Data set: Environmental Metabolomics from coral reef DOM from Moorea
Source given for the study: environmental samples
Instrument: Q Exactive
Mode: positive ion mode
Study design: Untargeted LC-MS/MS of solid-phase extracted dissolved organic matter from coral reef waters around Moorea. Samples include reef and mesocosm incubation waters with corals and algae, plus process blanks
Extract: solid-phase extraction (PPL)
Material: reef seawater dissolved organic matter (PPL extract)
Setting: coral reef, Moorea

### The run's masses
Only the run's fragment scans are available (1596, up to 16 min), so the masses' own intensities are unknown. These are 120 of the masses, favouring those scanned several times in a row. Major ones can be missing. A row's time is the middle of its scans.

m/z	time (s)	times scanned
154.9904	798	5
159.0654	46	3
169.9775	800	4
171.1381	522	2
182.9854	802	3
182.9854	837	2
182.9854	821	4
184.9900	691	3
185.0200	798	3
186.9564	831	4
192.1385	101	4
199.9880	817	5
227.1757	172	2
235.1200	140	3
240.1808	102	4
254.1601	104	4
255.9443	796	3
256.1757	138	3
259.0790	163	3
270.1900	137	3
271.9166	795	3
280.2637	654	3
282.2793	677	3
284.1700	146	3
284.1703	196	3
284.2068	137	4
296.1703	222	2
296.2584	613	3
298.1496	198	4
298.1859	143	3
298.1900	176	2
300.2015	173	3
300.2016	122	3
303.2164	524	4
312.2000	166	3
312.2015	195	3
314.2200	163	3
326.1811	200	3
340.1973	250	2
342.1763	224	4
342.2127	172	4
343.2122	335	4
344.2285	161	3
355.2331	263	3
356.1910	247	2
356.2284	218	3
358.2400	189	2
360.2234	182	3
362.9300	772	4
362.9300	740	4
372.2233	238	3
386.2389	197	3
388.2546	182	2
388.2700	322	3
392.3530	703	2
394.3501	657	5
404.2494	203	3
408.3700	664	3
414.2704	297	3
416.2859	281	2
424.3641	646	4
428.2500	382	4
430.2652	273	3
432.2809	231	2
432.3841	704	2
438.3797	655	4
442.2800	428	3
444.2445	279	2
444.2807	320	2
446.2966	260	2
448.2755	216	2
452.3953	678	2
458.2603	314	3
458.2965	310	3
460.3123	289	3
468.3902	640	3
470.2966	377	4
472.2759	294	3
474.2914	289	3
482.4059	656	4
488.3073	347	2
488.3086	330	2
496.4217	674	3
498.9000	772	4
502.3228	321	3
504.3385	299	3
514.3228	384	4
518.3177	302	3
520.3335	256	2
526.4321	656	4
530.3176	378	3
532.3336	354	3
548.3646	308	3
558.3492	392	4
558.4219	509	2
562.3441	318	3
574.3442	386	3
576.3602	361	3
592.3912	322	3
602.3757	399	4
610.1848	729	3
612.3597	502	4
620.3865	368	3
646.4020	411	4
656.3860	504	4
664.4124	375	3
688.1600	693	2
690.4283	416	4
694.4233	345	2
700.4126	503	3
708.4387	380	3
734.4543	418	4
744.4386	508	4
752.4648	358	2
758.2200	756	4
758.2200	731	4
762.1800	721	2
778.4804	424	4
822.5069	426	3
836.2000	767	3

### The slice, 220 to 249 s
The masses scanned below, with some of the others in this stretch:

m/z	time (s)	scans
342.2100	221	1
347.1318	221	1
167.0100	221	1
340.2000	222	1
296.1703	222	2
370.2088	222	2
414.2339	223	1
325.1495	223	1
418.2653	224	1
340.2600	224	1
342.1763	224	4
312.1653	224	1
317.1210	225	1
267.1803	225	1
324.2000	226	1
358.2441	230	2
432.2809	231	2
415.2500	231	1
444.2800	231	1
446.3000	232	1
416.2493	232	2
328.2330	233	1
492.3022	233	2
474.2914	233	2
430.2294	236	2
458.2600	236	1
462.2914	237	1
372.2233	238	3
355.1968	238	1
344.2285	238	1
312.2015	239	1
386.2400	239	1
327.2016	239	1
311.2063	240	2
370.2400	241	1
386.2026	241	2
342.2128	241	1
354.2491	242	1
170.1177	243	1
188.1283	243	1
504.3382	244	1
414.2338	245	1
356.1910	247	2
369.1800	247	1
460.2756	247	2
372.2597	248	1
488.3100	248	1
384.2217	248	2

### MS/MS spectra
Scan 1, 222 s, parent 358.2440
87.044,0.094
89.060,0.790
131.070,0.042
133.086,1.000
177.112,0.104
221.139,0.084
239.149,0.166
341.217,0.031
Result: C15H36NO8+; most likely C15H32O8 as [M+NH4]+. No structure assigned. (p = 0.98). Likely class: Organooxygen compounds.
Fragment ions: 87.044: C4H7O2+; 89.060: C4H9O2+; 131.070: C6H11O3+; 239.149: C10H23O6+

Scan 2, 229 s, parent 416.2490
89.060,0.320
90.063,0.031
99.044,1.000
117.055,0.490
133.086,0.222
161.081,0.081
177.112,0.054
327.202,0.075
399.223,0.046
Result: C17H38NO10+; most likely C17H34O10 as [M+NH4]+. No structure assigned. (p = 0.90).
Structure candidates for C17H34O10 [M+NH4]+, most likely first: O=C(O)CCOCCOCCOCCOCCOCCOCCOCCO 0.26; O=C(CCOCCOCCOCCOCCOCCOCCO)OCCO (in silico) 0.05; O=C(CCOCCOCCOCCOCCO)OCCOCCOCCO (in silico) 0.03; none of these 0.66
Fragment ions: 89.060: C4H9O2+; 99.044: C5H7O2+; 117.055: C5H9O3+; 161.081: C7H13O4+; 327.202: C14H31O8+ (loss of C3H7NO2); 399.223: C17H35O10+ (loss of NH3)

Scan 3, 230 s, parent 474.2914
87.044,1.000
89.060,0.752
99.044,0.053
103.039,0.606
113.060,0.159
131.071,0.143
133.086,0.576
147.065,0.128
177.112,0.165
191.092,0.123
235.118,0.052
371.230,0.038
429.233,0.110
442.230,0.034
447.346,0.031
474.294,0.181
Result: C20H44NO11+; most likely C20H40O11 as [M+NH4]+. No structure assigned. (p = 0.93).
Structure candidates for C20H40O11 [M+NH4]+, most likely first: CCOC(=O)COCCOCCOCCOCCOCCOCCOCCOCCO (in silico) 0.11; COC(=O)CCOCCOCCOCCOCCOCCOCCOCCOCCO 0.04; none of these 0.85
Fragment ions: 87.044: C4H7O2+; 89.060: C4H9O2+; 99.044: C5H7O2+; 103.039: C4H7O3+; 113.060: C6H9O2+; 131.071: C6H11O3+; 147.065: C6H11O4+; 191.092: C8H15O5+; 235.118: C10H19O6+; 429.233: C18H37O11+ (loss of C2H7N); 474.294: C20H44NO11+ precursor

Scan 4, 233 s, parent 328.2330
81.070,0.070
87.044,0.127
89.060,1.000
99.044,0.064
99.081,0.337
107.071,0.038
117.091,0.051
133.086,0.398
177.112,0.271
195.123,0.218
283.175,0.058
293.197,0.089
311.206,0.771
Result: C14H34NO7+; most likely C14H30O7 as [M+NH4]+. No structure assigned. (p = 1.00).
Fragment ions: 81.070: C6H9+; 87.044: C4H7O2+; 89.060: C4H9O2+; 99.044: C5H7O2+; 99.081: C6H11O+; 117.091: C6H13O2+; 195.123: C8H19O5+; 283.175: C12H27O7+ (loss of C2H7N); 293.197: C14H29O6+ (loss of H2O + NH3); 311.206: C14H31O7+ (loss of NH3)

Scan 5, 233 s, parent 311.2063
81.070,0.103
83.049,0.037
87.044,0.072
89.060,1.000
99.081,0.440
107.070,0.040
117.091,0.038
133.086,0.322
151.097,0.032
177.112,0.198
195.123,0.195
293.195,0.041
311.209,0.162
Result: C14H31O7+; most likely C14H30O7 as [M+H]+. No structure assigned. (p = 0.99). Likely class: Organooxygen compounds.
Structure candidates for C14H30O7 [M+H]+, most likely first: CCC(CO)(CO)COCCOCCOCCOCCO 0.49; none of these 0.51
Fragment ions: 81.070: C6H9+; 87.044: C4H7O2+; 89.060: C4H9O2+; 99.081: C6H11O+; 107.070: C4H11O3+; 195.123: C8H19O5+; 311.209: C14H31O7+ precursor

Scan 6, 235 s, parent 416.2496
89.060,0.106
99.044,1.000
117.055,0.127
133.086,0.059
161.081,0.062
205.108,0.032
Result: C17H38NO10+; most likely C17H34O10 as [M+NH4]+. No structure assigned. (p = 0.91). Likely class: Carboxylic acids and derivatives.
Structure candidates for C17H34O10 [M+NH4]+, most likely first: O=C(O)CCOCCOCCOCCOCCOCCOCCOCCO 0.26; O=C(CCOCCOCCOCCOCCOCCOCCO)OCCO (in silico) 0.05; O=C(CCOCCOCCOCCOCCO)OCCOCCOCCO (in silico) 0.03; none of these 0.66
Fragment ions: 89.060: C4H9O2+; 99.044: C5H7O2+; 117.055: C5H9O3+; 161.081: C7H13O4+

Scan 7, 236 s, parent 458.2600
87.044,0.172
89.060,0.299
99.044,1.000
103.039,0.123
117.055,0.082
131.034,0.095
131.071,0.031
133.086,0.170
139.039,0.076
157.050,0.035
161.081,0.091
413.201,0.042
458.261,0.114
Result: Ion formula probably C19H40NO11+. The call may need more than this one scan. (p = 0.57).
Structure candidates for C19H36O11 [M+NH4]+, most likely first: O=C(O)CCCC(=O)OCCOCCOCCOCCOCCOCCOCCO (in silico) 0.10; none of these 0.90
Fragment ions: 87.044: C4H7O2+; 89.060: C4H9O2+; 99.044: C5H7O2+; 103.039: C4H7O3+; 117.055: C5H9O3+; 131.034: C5H7O4+; 139.039: C7H7O3+; 161.081: C7H13O4+; 413.201: C17H33O11+ (loss of C2H7N); 458.261: C19H40NO11+ precursor

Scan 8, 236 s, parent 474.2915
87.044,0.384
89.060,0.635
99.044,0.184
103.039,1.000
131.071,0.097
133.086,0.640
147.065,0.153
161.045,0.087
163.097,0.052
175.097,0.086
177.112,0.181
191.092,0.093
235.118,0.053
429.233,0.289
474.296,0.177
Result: C20H44NO11+; most likely C20H40O11 as [M+NH4]+. No structure assigned. (p = 0.97).
Structure candidates for C20H40O11 [M+NH4]+, most likely first: CCOC(=O)COCCOCCOCCOCCOCCOCCOCCOCCO (in silico) 0.19; none of these 0.81
Fragment ions: 87.044: C4H7O2+; 89.060: C4H9O2+; 99.044: C5H7O2+; 103.039: C4H7O3+; 131.071: C6H11O3+; 147.065: C6H11O4+; 161.045: C6H9O5+; 163.097: C7H15O4+; 175.097: C8H15O4+; 191.092: C8H15O5+; 235.118: C10H19O6+; 429.233: C18H37O11+ (loss of C2H7N); 474.296: C20H44NO11+ precursor

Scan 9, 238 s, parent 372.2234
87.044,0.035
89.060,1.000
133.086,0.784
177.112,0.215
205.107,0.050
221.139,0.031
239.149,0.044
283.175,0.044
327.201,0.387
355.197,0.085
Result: C15H34NO9+; most likely C15H30O9 as [M+NH4]+. No structure assigned. (p = 0.96). Likely class: Carboxylic acids and derivatives.
Structure candidates for C15H30O9 [M+NH4]+, most likely first: O=C(O)CCOCCOCCOCCOCCOCCOCCO 0.43; COC(=O)COCCOCCOCCOCCOCCOCCO 0.09; none of these 0.48
Fragment ions: 89.060: C4H9O2+; 239.149: C10H23O6+; 283.175: C12H27O7+ (loss of C3H7NO2); 327.201: C14H31O8+ (loss of CH3NO); 355.197: C15H31O9+ (loss of NH3)

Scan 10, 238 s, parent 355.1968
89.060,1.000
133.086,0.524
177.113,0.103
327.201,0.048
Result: Appears at about the same time as scan 9, and the two masses fit one molecule, C15H30O9, as [M+NH4]+ there and [M+H]+ here. The ion is then C15H31O9+.
Fragment ions: 89.060: C4H9O2+; 327.201: C14H31O8+ (loss of CO)

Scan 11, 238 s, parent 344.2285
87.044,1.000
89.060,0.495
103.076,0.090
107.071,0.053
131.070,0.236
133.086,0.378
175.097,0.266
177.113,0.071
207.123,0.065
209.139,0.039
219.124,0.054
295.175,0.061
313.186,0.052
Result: C14H34NO8+; most likely C14H30O8 as [M+NH4]+. No structure assigned. (p = 0.95). Likely class: Organooxygen compounds.
Structure candidates for C14H30O8 [M+NH4]+, most likely first: heptaethylene glycol, OCCOCCOCCOCCOCCOCCOCCO 0.18; COC(COCCOCCOCCOCCOCCO)OC (in silico) 0.10; none of these 0.72
Fragment ions: 87.044: C4H7O2+; 89.060: C4H9O2+; 103.076: C5H11O2+; 107.071: C4H11O3+; 131.070: C6H11O3+; 175.097: C8H15O4+; 295.175: C13H27O7+; 313.186: C13H29O8+ (loss of CH5N)

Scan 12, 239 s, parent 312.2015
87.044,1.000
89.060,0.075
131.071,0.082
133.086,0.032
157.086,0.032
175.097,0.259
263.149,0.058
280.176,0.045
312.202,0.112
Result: C13H30NO7+; most likely C13H26O7 as [M+NH4]+. No structure assigned. (p = 0.99). Likely class: Organooxygen compounds.
Structure candidates for C13H26O7 [M+NH4]+, most likely first: COCCOCCOCCOCCOCCOC(C)=O 0.18; 2-methoxy-1,4,7,10,13,16-hexaoxacyclooctadecane, COC1COCCOCCOCCOCCOCCO1 0.07; COCCOCCOCCOCCOCCOCC=O 0.03; none of these 0.72
Fragment ions: 87.044: C4H7O2+; 89.060: C4H9O2+; 131.071: C6H11O3+; 263.149: C12H23O6+; 280.176: C12H26NO6+ (loss of CH4O); 312.202: C13H30NO7+ precursor

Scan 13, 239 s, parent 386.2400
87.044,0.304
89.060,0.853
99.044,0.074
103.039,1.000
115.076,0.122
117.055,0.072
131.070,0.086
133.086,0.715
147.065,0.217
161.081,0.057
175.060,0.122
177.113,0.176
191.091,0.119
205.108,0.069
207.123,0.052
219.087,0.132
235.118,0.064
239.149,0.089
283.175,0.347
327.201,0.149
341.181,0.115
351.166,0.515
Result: C16H36NO9+; most likely C16H32O9 as [M+NH4]+. No structure assigned. (p = 0.93).
Fragment ions: 87.044: C4H7O2+; 89.060: C4H9O2+; 99.044: C5H7O2+; 103.039: C4H7O3+; 115.076: C6H11O2+; 117.055: C5H9O3+; 131.070: C6H11O3+; 147.065: C6H11O4+; 161.081: C7H13O4+; 175.060: C7H11O5+; 191.091: C8H15O5+; 205.108: C9H17O5+; 207.123: C9H19O5+; 239.149: C10H23O6+; 283.175: C12H27O7+; 327.201: C14H31O8+ (loss of C2H5NO); 341.181: C14H29O9+ (loss of C2H7N)

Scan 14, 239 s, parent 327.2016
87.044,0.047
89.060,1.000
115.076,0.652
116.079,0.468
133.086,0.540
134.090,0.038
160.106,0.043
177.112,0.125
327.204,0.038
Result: Appears at about the same time as scan 11, and together they fit one molecule, C14H30O8, as [M+NH4]+ there and [M+H]+ here. Likely heptaethylene glycol, OCCOCCOCCOCCOCCOCCOCCO (C14H30O8, [M+H]+). (p = 0.72).
Structure candidates for C14H30O8 [M+H]+, most likely first: heptaethylene glycol, OCCOCCOCCOCCOCCOCCOCCO 0.72; none of these 0.28
Fragment ions: 87.044: C4H7O2+; 89.060: C4H9O2+ from *CCOCCO; 115.076: C6H11O2+; 327.204: C14H31O8+ precursor

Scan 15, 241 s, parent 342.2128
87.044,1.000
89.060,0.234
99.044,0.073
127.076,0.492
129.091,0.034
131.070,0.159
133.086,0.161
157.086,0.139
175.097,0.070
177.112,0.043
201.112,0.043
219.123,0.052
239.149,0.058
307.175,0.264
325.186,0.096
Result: C14H32NO8+; most likely C14H28O8 as [M+NH4]+. No structure assigned. (p = 0.99).
Structure candidates for C14H28O8 [M+NH4]+, most likely first: formylmethyl hexaethylene glycol, O=CCOCCOCCOCCOCCOCCOCCO 0.21; none of these 0.79
Fragment ions: 87.044: C4H7O2+; 89.060: C4H9O2+; 99.044: C5H7O2+; 127.076: C7H11O2+; 131.070: C6H11O3+; 157.086: C8H13O3+; 175.097: C8H15O4+; 239.149: C10H23O6+; 307.175: C14H27O7+ (loss of H2O + NH3); 325.186: C14H29O8+ (loss of NH3)

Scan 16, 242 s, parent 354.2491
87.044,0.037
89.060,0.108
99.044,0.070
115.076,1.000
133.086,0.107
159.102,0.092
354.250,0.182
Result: C16H36NO7+; most likely C16H32O7 as [M+NH4]+. No structure assigned. (p = 0.95).
Structure candidates for C16H32O7 [M+NH4]+, most likely first: CCCC(=O)OCCOCCOCCOCCOCCOCC 0.08; C=COCCOCCOCCOCCOCCOCCOCC 0.03; none of these 0.89
Fragment ions: 89.060: C4H9O2+; 99.044: C5H7O2+; 115.076: C6H11O2+; 159.102: C8H15O3+; 354.250: C16H36NO7+ precursor

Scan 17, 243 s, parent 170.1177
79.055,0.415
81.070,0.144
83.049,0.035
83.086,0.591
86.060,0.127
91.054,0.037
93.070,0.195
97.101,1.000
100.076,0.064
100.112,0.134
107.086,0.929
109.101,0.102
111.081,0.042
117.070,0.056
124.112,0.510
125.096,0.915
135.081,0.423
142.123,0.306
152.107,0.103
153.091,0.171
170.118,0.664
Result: Composition C9H16NO2+; not identified further. (p = 1.00).
Fragment ions: 79.055: C6H7+ (loss of C3H9NO2); 81.070: C6H9+ (loss of C3H7NO2); 83.086: C6H11+ (loss of C3H5NO2); 86.060: C4H8NO+ (loss of C5H8O); 93.070: C7H9+ (loss of C2H7NO2); 97.101: C7H13+ (loss of C2H3NO2); 100.076: C5H10NO+ (loss of C4H6O); 100.112: C6H14N+ (loss of C3H2O2); 107.086: C8H11+ (loss of CH5NO2); 109.101: C8H13+ (loss of CH3NO2); 111.081: C7H11O+ (loss of C2H5NO); 117.070: C9H9+ (loss of 2 H2O + NH3); 124.112: C8H14N+ (loss of CH2O2); 125.096: C8H13O+ (loss of CH3NO); 135.081: C9H11O+ (loss of H2O + NH3); 142.123: C8H16NO+ (loss of CO); 152.107: C9H14NO+ (loss of H2O); 153.091: C9H13O2+ (loss of NH3); 170.118: C9H16NO2+ precursor

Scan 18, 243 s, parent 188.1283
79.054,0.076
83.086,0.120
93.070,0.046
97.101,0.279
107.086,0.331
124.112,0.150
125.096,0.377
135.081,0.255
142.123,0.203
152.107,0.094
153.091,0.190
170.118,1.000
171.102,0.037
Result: [M+H]+ of C9H17NO3; best candidate, uncertain: 9-amino-9-oxononanoic acid, NC(=O)CCCCCCCC(=O)O. (p = 0.53). Likely class: Fatty Acyls.
Structure candidates for C9H17NO3 [M+H]+, most likely first: 9-amino-9-oxononanoic acid, NC(=O)CCCCCCCC(=O)O 0.53; 8-amino-7-oxononanoic acid, CC(N)C(=O)CCCCCC(=O)O 0.07; 8-amino-2-methyl-8-oxooctanoic acid, CC(CCCCCC(N)=O)C(=O)O 0.05; none of these 0.35
Fragment ions: 79.054: C6H7+; 83.086: C6H11+; 93.070: C7H9+; 97.101: C7H13+ (loss of C2H5NO3); 107.086: C8H11+; 124.112: C8H14N+ (loss of CH2O2 + H2O); 125.096: C8H13O+ (loss of CH5NO2); 135.081: C9H11O+ (loss of 2 H2O + NH3); 142.123: C8H16NO+ (loss of CH2O2); 152.107: C9H14NO+ (loss of 2 H2O); 153.091: C9H13O2+ (loss of H2O + NH3); 170.118: C9H16NO2+ (loss of H2O)

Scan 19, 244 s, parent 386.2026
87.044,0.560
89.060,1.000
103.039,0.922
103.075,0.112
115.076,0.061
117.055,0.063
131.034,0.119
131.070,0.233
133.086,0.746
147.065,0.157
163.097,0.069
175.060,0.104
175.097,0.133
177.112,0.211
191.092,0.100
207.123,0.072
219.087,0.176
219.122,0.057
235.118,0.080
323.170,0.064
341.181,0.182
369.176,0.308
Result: C15H32NO10+; most likely C15H28O10 as [M+NH4]+. No structure assigned. (p = 0.91).
Fragment ions: 87.044: C4H7O2+; 89.060: C4H9O2+; 103.039: C4H7O3+; 103.075: C5H11O2+; 115.076: C6H11O2+; 117.055: C5H9O3+; 131.034: C5H7O4+; 131.070: C6H11O3+; 147.065: C6H11O4+; 163.097: C7H15O4+; 175.060: C7H11O5+; 175.097: C8H15O4+; 191.092: C8H15O5+; 207.123: C9H19O5+; 235.118: C10H19O6+; 323.170: C14H27O8+ (loss of CH5NO2); 341.181: C14H29O9+ (loss of CH3NO); 369.176: C15H29O10+ (loss of NH3)

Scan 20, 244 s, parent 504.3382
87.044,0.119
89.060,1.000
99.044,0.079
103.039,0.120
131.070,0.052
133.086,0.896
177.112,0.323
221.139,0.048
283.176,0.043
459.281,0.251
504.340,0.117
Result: [M+NH4]+ of C22H46O11; best candidate, uncertain: CCOCCOCCOCCOCCOCCOCCOCCOCCOCCOCCO. (p = 0.64). Likely class: Organooxygen compounds.
Structure candidates for C22H46O11 [M+NH4]+, most likely first: CCOCCOCCOCCOCCOCCOCCOCCOCCOCCOCCO 0.64; OCCOCCOCCOCCOCCCCOCCOCCOCCOCCOCCO 0.03; none of these 0.33
Fragment ions: 87.044: C4H7O2+; 89.060: C4H9O2+; 99.044: C5H7O2+; 103.039: C4H7O3+; 131.070: C6H11O3+; 221.139: C10H21O5+; 283.176: C12H27O7+; 459.281: C20H43O11+ (loss of C2H7N); 504.340: C22H50NO11+ precursor

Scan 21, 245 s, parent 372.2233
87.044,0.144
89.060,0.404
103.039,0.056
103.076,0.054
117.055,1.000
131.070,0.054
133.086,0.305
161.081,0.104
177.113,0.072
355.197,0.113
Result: Likely COC(=O)COCCOCCOCCOCCOCCOCCO (C15H30O9, [M+NH4]+). (p = 0.73).
Structure candidates for C15H30O9 [M+NH4]+, most likely first: COC(=O)COCCOCCOCCOCCOCCOCCO 0.73; O=C(O)CCOCCOCCOCCOCCOCCOCCO 0.05; none of these 0.22
Fragment ions: 87.044: C4H7O2+; 89.060: C4H9O2+ from *CCOCCO; 103.039: C4H7O3+; 103.076: C5H11O2+; 117.055: C5H9O3+; 131.070: C6H11O3+; 161.081: C7H13O4+; 355.197: C15H31O9+ (loss of NH3)

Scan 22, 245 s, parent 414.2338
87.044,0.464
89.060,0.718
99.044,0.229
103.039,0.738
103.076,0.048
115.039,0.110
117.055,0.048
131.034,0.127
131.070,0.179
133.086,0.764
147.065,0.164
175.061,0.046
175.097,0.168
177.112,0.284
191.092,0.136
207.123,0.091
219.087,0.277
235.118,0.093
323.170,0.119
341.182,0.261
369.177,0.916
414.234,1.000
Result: Ion formula probably C17H36NO10+. (p = 0.56).
Fragment ions: 87.044: C4H7O2+; 89.060: C4H9O2+; 99.044: C5H7O2+; 103.039: C4H7O3+; 103.076: C5H11O2+; 115.039: C5H7O3+; 117.055: C5H9O3+; 131.034: C5H7O4+; 131.070: C6H11O3+; 147.065: C6H11O4+; 175.061: C7H11O5+; 175.097: C8H15O4+; 191.092: C8H15O5+; 207.123: C9H19O5+; 219.087: C9H15O6+; 235.118: C10H19O6+; 323.170: C14H27O8+ (loss of C3H9NO2); 341.182: C14H29O9+ (loss of C3H7NO); 369.177: C15H29O10+ (loss of C2H7N); 414.234: C17H36NO10+ precursor

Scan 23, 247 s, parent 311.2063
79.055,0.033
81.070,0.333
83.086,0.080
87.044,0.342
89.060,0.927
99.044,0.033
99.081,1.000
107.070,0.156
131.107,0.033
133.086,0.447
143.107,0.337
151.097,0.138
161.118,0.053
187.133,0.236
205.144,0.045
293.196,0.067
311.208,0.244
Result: C14H31O7+; most likely C14H30O7 as [M+H]+. No structure assigned. (p = 0.97).
Fragment ions: 81.070: C6H9+; 83.086: C6H11+; 87.044: C4H7O2+; 89.060: C4H9O2+; 99.081: C6H11O+; 107.070: C4H11O3+; 143.107: C8H15O2+; 151.097: C6H15O4+; 161.118: C8H17O3+; 205.144: C10H21O4+; 293.196: C14H29O6+ (loss of H2O); 311.208: C14H31O7+ precursor

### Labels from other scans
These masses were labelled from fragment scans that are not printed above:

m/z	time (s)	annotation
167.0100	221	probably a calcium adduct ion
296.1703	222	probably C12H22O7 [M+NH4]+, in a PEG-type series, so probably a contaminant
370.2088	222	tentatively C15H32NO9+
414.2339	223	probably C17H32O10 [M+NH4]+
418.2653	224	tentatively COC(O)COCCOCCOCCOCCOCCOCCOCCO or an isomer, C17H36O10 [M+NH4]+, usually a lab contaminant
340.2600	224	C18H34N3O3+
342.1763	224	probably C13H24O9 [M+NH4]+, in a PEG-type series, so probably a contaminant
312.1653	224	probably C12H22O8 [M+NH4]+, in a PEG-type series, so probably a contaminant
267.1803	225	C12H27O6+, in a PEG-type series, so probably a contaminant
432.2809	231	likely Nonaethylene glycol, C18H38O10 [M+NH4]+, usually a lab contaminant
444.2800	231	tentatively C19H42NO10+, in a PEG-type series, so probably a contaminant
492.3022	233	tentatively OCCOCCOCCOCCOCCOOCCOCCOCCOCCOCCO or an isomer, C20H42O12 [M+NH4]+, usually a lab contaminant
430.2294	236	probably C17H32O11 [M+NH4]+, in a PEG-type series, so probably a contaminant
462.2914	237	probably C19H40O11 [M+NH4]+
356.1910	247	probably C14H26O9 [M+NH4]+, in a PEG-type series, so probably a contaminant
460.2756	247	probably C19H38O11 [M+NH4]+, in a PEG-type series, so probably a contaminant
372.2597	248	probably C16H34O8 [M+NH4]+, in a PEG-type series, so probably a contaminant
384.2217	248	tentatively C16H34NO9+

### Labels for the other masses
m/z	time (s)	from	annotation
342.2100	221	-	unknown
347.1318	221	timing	probably [M+Na]+ of the molecule that gives 342.1763 (C13H24O9), in a PEG-type series, so probably a contaminant
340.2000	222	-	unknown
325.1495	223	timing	probably [M+H]+ of the molecule that gives 342.1763 (C13H24O9), in a PEG-type series, so probably a contaminant
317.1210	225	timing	probably [M+Na]+ of the molecule that gives 312.1653 (C12H22O8), in a PEG-type series, so probably a contaminant
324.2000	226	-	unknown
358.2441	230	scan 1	probably C15H32O8 [M+NH4]+
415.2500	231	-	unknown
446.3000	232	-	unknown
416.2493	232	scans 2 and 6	probably C17H34O10 [M+NH4]+, in a PEG-type series, so probably a contaminant
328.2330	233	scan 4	probably C14H30O7 [M+NH4]+, in a PEG-type series, so probably a contaminant
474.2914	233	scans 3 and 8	probably C20H40O11 [M+NH4]+, in a PEG-type series, so probably a contaminant
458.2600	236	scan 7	tentatively C19H40NO11+
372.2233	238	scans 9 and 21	likely COC(=O)COCCOCCOCCOCCOCCOCCO, C15H30O9 [M+NH4]+, usually a lab contaminant
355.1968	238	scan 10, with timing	probably [M+H]+ of the molecule that gives 372.2233 (likely COC(=O)COCCOCCOCCOCCOCCOCCO), usually a lab contaminant
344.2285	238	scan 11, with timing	probably [M+NH4]+ of the molecule that gives 327.2016 (likely heptaethylene glycol), usually a lab contaminant
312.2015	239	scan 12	probably C13H26O7 [M+NH4]+, in a PEG-type series, so probably a contaminant
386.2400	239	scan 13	probably C16H32O9 [M+NH4]+, in a PEG-type series, so probably a contaminant
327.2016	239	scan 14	likely heptaethylene glycol, C14H30O8 [M+H]+, usually a lab contaminant
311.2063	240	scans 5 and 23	probably C14H30O7 [M+H]+, in a PEG-type series, so probably a contaminant
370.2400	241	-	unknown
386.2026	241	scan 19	probably C15H28O10 [M+NH4]+, in a PEG-type series, so probably a contaminant
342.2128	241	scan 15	probably C14H28O8 [M+NH4]+, in a PEG-type series, so probably a contaminant
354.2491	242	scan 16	probably C16H32O7 [M+NH4]+
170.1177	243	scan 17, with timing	probably [M+H-H2O]+ of the molecule that gives 188.1283 (tentatively 9-amino-9-oxononanoic acid)
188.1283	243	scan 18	tentatively 9-amino-9-oxononanoic acid, C9H17NO3 [M+H]+
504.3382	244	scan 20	tentatively CCOCCOCCOCCOCCOCCOCCOCCOCCOCCOCCO, C22H46O11 [M+NH4]+, usually a lab contaminant
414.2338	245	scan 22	tentatively C17H36NO10+
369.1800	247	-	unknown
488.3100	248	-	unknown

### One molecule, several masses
- At 224 s, 3 masses probably come from one molecule, C13H24O9, in a PEG-type series, so probably a contaminant: 342.1763 [M+NH4]+, 325.1495 [M+H]+ and 347.1318 [M+Na]+.
- At 224 s, 2 masses probably come from one molecule, C12H22O8, in a PEG-type series, so probably a contaminant: 312.1653 [M+NH4]+ and 317.1210 [M+Na]+.
- At 238 s, 2 masses probably come from one molecule, likely COC(=O)COCCOCCOCCOCCOCCOCCO (C15H30O9), usually a lab contaminant: 372.2233 [M+NH4]+ and 355.1968 [M+H]+.
- At 239 s, 2 masses probably come from one molecule, likely heptaethylene glycol (C14H30O8), usually a lab contaminant: 327.2016 [M+H]+ and 344.2285 [M+NH4]+.
- At 243 s, 2 masses probably come from one molecule, tentatively 9-amino-9-oxononanoic acid (C9H17NO3): 188.1283 [M+H]+ and 170.1177 [M+H-H2O]+.